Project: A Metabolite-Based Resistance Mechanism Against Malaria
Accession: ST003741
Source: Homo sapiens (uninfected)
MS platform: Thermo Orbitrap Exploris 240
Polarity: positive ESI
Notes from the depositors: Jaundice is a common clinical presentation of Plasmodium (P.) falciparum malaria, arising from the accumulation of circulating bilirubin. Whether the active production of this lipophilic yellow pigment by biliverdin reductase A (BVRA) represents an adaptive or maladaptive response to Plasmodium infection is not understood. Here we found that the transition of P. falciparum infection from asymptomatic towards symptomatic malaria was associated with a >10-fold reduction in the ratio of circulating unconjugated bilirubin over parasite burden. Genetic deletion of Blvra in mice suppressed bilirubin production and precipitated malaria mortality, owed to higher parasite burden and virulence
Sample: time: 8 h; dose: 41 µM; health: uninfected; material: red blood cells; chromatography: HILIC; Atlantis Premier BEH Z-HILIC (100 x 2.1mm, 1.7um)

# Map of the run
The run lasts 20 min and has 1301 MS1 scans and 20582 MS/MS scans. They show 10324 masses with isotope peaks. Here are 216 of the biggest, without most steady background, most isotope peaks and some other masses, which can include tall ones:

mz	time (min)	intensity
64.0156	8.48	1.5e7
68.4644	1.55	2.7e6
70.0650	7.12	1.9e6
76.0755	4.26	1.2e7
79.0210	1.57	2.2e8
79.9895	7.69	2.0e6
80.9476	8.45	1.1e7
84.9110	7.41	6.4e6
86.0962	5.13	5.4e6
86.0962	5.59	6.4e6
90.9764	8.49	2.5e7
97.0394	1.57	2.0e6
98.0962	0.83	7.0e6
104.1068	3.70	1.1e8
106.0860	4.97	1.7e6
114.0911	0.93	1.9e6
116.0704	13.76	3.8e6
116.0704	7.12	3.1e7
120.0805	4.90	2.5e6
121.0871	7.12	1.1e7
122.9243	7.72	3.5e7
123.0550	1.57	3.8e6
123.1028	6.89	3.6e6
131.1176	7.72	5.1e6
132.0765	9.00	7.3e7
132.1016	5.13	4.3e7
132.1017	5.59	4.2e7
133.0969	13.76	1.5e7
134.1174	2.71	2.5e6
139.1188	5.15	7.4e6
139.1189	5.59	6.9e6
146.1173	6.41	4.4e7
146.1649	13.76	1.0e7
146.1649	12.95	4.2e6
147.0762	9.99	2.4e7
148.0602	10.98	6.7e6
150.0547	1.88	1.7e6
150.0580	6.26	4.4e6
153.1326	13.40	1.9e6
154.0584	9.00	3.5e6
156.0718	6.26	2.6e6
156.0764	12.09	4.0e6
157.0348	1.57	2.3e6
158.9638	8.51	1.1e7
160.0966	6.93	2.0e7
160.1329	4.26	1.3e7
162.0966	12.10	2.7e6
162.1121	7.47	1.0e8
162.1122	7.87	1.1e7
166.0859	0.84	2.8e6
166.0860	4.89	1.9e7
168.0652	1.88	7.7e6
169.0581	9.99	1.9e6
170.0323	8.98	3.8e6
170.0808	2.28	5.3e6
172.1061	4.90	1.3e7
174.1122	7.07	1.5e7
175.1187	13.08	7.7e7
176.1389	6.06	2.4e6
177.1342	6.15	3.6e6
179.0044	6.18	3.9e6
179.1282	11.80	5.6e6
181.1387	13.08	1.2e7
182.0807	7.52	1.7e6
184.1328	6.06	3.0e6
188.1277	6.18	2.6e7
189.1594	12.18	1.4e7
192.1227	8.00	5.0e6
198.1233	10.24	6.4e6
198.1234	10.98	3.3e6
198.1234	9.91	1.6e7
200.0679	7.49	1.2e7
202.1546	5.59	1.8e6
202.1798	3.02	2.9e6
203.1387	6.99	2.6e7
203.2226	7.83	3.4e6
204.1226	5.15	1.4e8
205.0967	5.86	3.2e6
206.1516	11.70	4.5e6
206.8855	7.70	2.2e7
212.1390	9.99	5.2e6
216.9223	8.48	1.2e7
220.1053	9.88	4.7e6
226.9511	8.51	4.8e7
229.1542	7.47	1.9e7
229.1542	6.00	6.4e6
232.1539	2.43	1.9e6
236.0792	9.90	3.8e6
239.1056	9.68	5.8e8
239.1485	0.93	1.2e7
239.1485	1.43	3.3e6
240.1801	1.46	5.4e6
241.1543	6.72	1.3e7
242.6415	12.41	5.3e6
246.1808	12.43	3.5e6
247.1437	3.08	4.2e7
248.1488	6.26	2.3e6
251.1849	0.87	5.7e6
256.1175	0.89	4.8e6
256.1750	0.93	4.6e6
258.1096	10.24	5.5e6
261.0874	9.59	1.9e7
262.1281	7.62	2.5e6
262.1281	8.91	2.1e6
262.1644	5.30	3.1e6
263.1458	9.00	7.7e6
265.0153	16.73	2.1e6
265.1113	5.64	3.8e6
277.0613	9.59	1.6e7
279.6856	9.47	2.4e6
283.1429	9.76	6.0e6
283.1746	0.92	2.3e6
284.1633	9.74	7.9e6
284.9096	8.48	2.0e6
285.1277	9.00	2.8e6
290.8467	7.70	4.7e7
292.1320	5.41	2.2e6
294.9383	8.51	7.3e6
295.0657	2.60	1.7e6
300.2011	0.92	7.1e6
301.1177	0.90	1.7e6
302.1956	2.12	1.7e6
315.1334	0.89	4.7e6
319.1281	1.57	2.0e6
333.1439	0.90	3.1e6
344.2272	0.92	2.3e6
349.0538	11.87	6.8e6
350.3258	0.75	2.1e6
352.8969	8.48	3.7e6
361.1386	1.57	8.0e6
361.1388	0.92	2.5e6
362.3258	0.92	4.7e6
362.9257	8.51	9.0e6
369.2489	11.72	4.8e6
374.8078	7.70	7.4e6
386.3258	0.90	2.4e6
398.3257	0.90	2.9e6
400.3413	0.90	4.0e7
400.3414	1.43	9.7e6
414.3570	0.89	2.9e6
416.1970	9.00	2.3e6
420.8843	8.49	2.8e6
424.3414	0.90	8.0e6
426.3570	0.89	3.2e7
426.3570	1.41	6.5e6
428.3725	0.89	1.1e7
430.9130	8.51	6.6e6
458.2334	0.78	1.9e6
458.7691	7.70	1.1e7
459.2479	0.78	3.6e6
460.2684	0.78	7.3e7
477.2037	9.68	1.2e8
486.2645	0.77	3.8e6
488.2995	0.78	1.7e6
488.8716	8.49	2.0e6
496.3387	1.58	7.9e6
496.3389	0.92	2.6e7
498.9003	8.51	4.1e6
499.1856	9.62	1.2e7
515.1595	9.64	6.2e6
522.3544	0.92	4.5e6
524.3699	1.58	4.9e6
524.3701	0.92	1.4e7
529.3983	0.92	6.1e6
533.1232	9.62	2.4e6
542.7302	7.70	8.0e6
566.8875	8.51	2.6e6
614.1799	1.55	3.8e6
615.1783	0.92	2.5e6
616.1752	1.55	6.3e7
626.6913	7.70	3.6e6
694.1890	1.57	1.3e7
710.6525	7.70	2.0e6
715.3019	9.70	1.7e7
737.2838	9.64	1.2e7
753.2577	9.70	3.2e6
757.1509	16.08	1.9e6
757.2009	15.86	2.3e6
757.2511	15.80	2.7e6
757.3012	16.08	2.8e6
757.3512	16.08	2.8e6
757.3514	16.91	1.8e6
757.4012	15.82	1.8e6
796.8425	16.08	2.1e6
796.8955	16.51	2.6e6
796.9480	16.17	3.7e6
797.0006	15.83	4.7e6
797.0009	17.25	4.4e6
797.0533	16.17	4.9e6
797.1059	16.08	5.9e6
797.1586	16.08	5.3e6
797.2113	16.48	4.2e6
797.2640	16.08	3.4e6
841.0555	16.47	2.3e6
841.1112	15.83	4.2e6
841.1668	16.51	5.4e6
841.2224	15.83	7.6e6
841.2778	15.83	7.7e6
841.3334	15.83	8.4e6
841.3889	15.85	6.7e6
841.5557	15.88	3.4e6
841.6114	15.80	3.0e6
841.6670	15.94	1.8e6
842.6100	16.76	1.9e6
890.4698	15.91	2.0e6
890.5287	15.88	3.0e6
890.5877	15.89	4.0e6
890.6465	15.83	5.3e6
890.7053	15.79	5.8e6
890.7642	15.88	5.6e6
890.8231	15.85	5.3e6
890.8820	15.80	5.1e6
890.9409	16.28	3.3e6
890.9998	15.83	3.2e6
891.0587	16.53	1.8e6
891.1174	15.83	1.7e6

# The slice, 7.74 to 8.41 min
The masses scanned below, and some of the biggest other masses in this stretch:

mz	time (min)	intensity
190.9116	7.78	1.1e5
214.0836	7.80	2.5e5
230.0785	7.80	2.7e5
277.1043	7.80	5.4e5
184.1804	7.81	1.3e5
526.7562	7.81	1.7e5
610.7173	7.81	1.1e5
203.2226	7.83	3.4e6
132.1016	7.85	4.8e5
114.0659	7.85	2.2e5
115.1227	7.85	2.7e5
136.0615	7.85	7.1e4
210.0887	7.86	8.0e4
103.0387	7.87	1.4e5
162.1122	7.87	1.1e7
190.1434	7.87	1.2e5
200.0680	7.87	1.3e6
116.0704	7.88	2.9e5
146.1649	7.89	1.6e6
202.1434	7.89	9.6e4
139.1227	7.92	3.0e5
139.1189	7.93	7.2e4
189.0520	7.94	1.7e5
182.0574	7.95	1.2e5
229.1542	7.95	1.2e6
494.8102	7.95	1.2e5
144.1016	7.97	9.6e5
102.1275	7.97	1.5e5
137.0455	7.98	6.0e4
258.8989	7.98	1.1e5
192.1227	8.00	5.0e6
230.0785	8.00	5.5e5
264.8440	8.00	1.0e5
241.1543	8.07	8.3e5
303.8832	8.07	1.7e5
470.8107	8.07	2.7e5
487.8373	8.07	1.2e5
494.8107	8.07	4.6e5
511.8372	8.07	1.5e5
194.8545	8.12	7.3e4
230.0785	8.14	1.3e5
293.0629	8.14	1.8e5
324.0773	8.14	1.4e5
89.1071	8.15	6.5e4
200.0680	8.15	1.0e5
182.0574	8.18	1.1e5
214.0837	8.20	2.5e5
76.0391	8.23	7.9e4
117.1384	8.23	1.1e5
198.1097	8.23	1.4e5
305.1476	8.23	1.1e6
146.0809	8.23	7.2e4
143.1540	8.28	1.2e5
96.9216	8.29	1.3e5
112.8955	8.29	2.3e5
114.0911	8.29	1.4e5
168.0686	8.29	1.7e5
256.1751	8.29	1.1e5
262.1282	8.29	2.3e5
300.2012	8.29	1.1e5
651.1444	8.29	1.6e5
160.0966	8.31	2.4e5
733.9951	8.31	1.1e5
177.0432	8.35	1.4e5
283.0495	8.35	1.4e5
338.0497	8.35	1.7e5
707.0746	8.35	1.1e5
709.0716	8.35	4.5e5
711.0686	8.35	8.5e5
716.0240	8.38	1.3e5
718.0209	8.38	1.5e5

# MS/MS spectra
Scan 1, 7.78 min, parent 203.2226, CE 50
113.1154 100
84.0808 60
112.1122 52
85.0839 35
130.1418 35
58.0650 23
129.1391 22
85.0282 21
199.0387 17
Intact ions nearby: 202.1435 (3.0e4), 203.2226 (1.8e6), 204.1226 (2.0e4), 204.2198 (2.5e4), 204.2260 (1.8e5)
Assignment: The ion is C10H27N4+. Some main peaks are unassigned, so the spectrum may be mixed.

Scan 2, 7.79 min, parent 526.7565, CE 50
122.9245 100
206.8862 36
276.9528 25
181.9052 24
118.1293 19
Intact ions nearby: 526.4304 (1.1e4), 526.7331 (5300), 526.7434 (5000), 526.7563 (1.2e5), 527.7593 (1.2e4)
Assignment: Likely inorganic or metal-containing ion. Confidence 0.65.

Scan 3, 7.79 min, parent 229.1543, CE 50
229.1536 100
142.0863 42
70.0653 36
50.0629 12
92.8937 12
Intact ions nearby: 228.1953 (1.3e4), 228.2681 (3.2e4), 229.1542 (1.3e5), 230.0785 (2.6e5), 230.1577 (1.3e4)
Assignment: C11H21N2O3+; most likely C11H20N2O3 as [M+H]+. No structure assigned. Confidence 0.77. Likely class: Carboxylic acids and derivatives.
Fragment ions: 229.1536 = C11H21N2O3+ (precursor); 142.0863 = C7H12NO2+; 70.0653 = C4H8N+

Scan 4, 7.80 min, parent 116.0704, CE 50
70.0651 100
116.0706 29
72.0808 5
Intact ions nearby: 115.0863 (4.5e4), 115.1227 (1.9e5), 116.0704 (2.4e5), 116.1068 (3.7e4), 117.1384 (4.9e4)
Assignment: C5H10NO2+; most likely C5H9NO2 as [M+H]+. No structure assigned. Confidence 0.83. Likely class: Carboxylic acids and derivatives.
Fragment ions: 116.0706 = C5H10NO2+ (precursor); 72.0808 = C4H10N+; 70.0651 = C4H8N+
Candidates for C5H9NO2 [M+H]+, with the chance of each: Proline, O=C(O)C1CCCN1, p=0.37; other, p=0.63

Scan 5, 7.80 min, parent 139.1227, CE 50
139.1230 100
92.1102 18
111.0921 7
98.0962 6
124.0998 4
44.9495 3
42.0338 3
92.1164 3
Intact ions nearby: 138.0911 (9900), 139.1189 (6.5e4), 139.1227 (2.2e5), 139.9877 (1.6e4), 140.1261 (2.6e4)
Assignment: Tentative composition C8H15N2+.

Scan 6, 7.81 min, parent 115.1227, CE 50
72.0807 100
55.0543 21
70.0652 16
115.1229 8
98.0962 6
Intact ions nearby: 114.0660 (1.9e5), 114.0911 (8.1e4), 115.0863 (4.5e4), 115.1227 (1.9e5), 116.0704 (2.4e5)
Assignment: C6H15N2+; most likely C6H14N2 as [M+H]+. No structure assigned. Confidence 0.74.
Fragment ions: 115.1229 = C6H15N2+ (precursor); 98.0962 = C6H12N+; 72.0807 = C4H10N+; 70.0652 = C4H8N+; 55.0543 = C4H7+
Candidates for C6H14N2 [M+H]+, with the chance of each: 2,4,5-trimethylimidazolidine, CC1NC(C)C(C)N1, p=0.05; 2-methyl-1,3-diazepane, CC1NCCCCN1, p=0.04; N'-ethenylbutane-1,4-diamine, C=CNCCCCN, p=0.04; 2-(aziridin-1-yl)-2-methylpropan-1-amine, CC(C)(CN)N1CC1, p=0.03; other, p=0.84

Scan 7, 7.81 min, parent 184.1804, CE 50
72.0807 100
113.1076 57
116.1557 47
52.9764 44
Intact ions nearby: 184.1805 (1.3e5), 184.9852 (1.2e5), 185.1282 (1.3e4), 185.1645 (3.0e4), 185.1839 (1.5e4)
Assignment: C10H22N3+; most likely C10H21N3 as [M+H]+. No structure assigned. Confidence 0.72.
Fragment ions: 113.1076 = C6H13N2+; 72.0807 = C4H10N+

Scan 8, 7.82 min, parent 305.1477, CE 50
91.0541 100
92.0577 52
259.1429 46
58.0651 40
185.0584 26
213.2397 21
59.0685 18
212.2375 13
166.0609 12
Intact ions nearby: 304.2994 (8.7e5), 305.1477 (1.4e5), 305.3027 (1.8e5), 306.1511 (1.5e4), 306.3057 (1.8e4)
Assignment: Neutral losses: CH2O2 to 259.1429. Fragments with one fitting formula: 91.0541 C7H7+, 58.0651 C3H8N+. Commonly read as 91.0541 (benzyl or tropylium), though other structures fit. The spectrum may be mixed.

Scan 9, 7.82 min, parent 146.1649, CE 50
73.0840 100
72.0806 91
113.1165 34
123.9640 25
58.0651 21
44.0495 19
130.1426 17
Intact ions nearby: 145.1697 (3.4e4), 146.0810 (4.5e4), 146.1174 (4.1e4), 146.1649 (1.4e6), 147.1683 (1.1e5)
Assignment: The ion is C7H20N3+. Some main peaks are unassigned, so the spectrum may be mixed.

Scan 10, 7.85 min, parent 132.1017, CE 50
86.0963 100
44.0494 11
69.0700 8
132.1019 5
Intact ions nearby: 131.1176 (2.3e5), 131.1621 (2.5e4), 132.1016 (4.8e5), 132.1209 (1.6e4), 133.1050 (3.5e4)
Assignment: [M+H]+ of C6H13NO2; probably Leucine, CC(C)CC(N)C(=O)O or a near isomer. Confidence 0.82. Likely class: Carboxylic acids and derivatives.
Fragment ions: 132.1019 = C6H14NO2+ (precursor); 86.0963 = C5H12N+; 69.0700 = C5H9+; 44.0494 = C2H6N+

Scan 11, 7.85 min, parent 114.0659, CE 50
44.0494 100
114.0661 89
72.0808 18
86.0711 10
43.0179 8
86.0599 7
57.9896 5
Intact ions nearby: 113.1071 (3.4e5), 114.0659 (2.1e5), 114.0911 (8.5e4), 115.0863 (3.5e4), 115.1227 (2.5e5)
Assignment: [M+H]+ of C4H7N3O, probably Creatinine, CN1CC(=O)NC1=N. Confidence 0.87. Likely class: Carboxylic acids and derivatives.
Fragment ions: 114.0661 = C4H8N3O+ (precursor); 86.0711 = C3H8N3+; 44.0494 = C2H6N+; 43.0179 = C2H3O+
Candidates for C4H7N3O [M+H]+, with the chance of each: Creatinine, CN1CC(=O)NC1=N, p=0.87; other, p=0.13

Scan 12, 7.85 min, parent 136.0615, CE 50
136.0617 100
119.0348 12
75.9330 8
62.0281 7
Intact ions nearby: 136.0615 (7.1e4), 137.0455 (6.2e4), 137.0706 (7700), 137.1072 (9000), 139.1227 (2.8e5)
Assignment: The ion is C5H6N5+.

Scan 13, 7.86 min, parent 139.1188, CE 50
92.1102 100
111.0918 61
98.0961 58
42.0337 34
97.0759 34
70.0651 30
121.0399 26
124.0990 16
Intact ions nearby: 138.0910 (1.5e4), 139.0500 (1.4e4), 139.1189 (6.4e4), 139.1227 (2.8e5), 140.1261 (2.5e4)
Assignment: Unknown. The spectrum may be mixed.

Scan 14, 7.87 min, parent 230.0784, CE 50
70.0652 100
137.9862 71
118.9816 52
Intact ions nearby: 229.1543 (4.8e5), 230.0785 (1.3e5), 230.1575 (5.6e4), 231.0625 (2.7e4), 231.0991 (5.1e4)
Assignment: The ion is C8H17KNO4+. Another ion of the same compound would help confirm this.

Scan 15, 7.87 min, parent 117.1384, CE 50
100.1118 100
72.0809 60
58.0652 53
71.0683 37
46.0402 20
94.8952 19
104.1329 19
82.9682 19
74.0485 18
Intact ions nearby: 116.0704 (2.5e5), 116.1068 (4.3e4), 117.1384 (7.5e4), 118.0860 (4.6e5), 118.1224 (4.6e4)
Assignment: C6H17N2+; most likely C6H16N2 as [M+H]+. No structure assigned. Confidence 0.92. Likely class: Organonitrogen compounds. This scan alone may not settle the call.
Fragment ions: 100.1118 = C6H14N+; 72.0809 = C4H10N+; 58.0652 = C3H8N+
Candidates for C6H16N2 [M+H]+, with the chance of each: N',N',2-trimethylpropane-1,3-diamine, CC(CN)CN(C)C, p=0.10; N',N'-dimethylbutane-1,4-diamine, CN(C)CCCCN, p=0.08; other, p=0.82

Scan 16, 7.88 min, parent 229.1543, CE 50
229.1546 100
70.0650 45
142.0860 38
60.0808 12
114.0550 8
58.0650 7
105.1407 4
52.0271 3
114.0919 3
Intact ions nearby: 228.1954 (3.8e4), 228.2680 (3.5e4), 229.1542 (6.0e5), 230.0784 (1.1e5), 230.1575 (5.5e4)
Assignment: [M]+ of C11H21N2O3; best candidate, uncertain: Tmap, CC(C(=O)N1CCCC1C(=O)[O-])[N+](C)(C)C. Confidence 0.69. Likely class: Carboxylic acids and derivatives.
Fragment ions: 229.1546 = C11H21N2O3+ (precursor); 142.0860 = C7H12NO2+; 114.0919 = C6H12NO+; 114.0550 = C5H8NO2+; 70.0650 = C4H8N+; 60.0808 = C3H10N+; 58.0650 = C3H8N+
Candidates for C11H20N2O3 [M]+, with the chance of each: Tmap, CC(C(=O)N1CCCC1C(=O)[O-])[N+](C)(C)C, p=0.69; other, p=0.31

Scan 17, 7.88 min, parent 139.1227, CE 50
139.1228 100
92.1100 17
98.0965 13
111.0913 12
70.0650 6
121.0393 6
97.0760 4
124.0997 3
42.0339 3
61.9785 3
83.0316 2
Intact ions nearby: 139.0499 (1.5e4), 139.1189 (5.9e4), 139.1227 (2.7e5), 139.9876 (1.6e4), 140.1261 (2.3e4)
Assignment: The ion is C8H15N2+. Confidence 1.00.
Fragment ions: 139.1228 = C8H15N2+ (precursor); 111.0913 = C6H11N2+; 98.0965 = C6H12N+; 97.0760 = C5H9N2+; 70.0650 = C4H8N+; 42.0339 = C2H4N+

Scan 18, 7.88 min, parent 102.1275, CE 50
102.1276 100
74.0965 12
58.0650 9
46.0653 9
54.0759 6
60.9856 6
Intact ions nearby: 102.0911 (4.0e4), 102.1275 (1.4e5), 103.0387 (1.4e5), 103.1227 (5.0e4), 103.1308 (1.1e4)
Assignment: C6H16N+; most likely C6H15N as [M+H]+. No structure assigned. Confidence 0.83. Likely class: Organonitrogen compounds.
Fragment ions: 102.1276 = C6H16N+ (precursor); 74.0965 = C4H12N+; 58.0650 = C3H8N+; 46.0653 = C2H8N+
Candidates for C6H15N [M+H]+, with the chance of each: Triethylamine, CCN(CC)CC, p=0.41; hexylamine, CCCCCCN, p=0.22; methanidyl(pentan-2-yl)azanium, [CH2-][NH2+]C(C)CCC, p=0.08; other, p=0.29

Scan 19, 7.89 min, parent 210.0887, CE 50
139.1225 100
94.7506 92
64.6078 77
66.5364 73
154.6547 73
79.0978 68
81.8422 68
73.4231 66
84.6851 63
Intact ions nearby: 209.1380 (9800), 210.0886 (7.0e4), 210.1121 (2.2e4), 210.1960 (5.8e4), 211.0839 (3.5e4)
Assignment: Tentative composition C9H17KNO2+. Another ion of the same compound would help confirm this. Some main peaks are unassigned, so the spectrum may be mixed. The spectrum may be mixed.

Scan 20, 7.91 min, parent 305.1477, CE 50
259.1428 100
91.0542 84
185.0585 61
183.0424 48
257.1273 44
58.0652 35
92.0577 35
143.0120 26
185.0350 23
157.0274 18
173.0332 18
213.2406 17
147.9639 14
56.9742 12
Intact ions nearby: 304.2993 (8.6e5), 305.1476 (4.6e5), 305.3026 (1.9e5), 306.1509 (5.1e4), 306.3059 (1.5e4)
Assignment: Neutral losses: CH2O2 to 259.1428. Fragments with one fitting formula: 91.0542 C7H7+, 58.0652 C3H8N+. Commonly read as 91.0542 (benzyl or tropylium), though other structures fit.

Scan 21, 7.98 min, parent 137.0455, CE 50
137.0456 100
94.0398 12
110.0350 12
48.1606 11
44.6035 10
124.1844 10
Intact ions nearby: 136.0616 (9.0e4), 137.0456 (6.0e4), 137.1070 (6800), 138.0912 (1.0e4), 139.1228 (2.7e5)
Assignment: The ion is C5H5N4O+. This scan alone may not settle the call.

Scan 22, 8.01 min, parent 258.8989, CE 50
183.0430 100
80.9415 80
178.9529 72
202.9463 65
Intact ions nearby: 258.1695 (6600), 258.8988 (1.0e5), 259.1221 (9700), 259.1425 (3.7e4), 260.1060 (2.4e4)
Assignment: Likely inorganic or metal-containing ion. Confidence 0.65.

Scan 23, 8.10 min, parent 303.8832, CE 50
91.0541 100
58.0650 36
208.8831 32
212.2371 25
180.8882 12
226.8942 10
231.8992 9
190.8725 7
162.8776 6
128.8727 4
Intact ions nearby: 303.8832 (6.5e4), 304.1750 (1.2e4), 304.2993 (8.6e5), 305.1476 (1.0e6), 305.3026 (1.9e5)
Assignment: Fragments with one fitting formula: 91.0541 C7H7+, 58.0650 C3H8N+. Commonly read as 91.0541 (benzyl or tropylium), though other structures fit. The spectrum may be mixed.

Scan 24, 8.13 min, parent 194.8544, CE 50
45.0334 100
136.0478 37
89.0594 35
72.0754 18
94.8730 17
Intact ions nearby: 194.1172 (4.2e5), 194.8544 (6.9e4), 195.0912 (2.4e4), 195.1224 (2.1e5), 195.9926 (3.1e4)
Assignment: No confident match or formula. The spectrum may be mixed.

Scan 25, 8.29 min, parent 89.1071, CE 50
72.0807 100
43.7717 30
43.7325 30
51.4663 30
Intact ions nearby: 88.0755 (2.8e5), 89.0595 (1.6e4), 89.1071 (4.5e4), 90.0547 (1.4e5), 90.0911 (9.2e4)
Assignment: The ion is C4H13N2+. Confidence 0.98. Likely class: Organonitrogen compounds. This scan alone may not settle the call. The spectrum may be mixed.
Fragment ions: 72.0807 = C4H10N+
Candidates for C4H12N2 [M+H]+, with the chance of each: Putrescine, NCCCCN, p=0.13; 1,1-Dimethylethylenediamine, CN(C)CCN, p=0.04; N-Ethylethylenediamine, CCNCCN, p=0.03; other, p=0.80

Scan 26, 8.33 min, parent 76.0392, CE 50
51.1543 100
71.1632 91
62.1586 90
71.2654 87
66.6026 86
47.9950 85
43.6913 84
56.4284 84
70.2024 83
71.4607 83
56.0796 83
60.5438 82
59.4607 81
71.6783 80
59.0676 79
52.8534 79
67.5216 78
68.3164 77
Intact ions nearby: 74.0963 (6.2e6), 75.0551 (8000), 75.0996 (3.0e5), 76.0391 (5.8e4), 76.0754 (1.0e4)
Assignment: Tentative composition C2H6NO2+. Some main peaks are unassigned, so the spectrum may be mixed.

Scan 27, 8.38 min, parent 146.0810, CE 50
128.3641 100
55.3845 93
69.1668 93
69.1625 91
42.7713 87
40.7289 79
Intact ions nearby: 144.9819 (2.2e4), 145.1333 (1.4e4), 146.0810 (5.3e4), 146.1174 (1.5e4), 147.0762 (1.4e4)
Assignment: The ion is C6H12NO3+. This scan alone may not settle the call. Some main peaks are unassigned, so the spectrum may be mixed.

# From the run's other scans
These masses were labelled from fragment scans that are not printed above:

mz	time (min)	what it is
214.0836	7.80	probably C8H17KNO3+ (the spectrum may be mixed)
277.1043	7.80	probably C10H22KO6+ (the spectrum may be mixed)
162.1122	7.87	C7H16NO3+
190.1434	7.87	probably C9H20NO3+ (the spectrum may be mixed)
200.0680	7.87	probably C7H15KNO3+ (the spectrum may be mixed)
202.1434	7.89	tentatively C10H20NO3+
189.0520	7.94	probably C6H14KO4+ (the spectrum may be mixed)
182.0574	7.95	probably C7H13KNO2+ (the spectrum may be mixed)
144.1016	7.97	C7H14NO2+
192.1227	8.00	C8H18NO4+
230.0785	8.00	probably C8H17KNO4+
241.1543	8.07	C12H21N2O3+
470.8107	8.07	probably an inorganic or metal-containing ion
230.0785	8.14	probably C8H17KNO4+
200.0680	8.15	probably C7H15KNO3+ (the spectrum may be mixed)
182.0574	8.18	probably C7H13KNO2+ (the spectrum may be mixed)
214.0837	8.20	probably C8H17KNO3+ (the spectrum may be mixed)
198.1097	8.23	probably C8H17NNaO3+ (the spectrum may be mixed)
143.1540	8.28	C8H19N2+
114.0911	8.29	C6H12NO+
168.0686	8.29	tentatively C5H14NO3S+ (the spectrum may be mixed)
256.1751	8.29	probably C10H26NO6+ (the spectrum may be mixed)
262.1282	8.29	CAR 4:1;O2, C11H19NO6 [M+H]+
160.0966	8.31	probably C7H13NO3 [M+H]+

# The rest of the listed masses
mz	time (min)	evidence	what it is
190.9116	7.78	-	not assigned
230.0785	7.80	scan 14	probably C8H17KNO4+
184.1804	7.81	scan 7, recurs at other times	probably C10H21N3 [M+H]+ (perhaps background, or a peak's tail)
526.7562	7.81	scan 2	probably an inorganic or metal-containing ion
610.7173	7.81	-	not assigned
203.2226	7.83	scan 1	probably C10H27N4+ (the spectrum may be mixed)
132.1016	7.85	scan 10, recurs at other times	likely Leucine or an isomer, C6H13NO2 [M+H]+ (perhaps background, or a peak's tail)
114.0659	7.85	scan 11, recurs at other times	likely Creatinine, C4H7N3O [M+H]+ (perhaps background, or a peak's tail)
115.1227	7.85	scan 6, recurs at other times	probably C6H14N2 [M+H]+ (perhaps background, or a peak's tail)
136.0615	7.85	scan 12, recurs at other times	probably C5H6N5+ (perhaps background, or a peak's tail)
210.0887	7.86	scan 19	tentatively C9H17KNO2+ (the spectrum may be mixed)
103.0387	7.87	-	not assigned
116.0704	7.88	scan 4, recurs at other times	probably C5H9NO2 [M+H]+ (perhaps background, or a peak's tail)
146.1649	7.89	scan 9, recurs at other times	probably C7H20N3+ (the spectrum may be mixed) (perhaps background, or a peak's tail)
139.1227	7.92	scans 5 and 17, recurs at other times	tentatively C8H15N2+ (perhaps background, or a peak's tail)
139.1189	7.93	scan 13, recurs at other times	not assigned (perhaps background, or a peak's tail)
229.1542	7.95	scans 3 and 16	tentatively Tmap, C11H21N2O3 [M]+
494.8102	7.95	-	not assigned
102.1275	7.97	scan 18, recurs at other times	probably C6H15N [M+H]+ (perhaps background, or a peak's tail)
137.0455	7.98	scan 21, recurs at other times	probably C5H5N4O+ (perhaps background, or a peak's tail)
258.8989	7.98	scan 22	probably an inorganic or metal-containing ion
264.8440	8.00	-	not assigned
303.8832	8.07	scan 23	not assigned
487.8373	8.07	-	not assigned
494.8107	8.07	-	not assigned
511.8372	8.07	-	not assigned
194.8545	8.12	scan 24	not assigned
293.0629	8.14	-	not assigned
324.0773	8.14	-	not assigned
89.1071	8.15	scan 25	probably C4H13N2+ (the spectrum may be mixed)
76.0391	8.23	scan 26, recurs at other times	tentatively C2H6NO2+ (the spectrum may be mixed) (perhaps background, or a peak's tail)
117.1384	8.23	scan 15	probably C6H16N2 [M+H]+
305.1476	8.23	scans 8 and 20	not assigned
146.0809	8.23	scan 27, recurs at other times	probably C6H12NO3+ (the spectrum may be mixed) (perhaps background, or a peak's tail)
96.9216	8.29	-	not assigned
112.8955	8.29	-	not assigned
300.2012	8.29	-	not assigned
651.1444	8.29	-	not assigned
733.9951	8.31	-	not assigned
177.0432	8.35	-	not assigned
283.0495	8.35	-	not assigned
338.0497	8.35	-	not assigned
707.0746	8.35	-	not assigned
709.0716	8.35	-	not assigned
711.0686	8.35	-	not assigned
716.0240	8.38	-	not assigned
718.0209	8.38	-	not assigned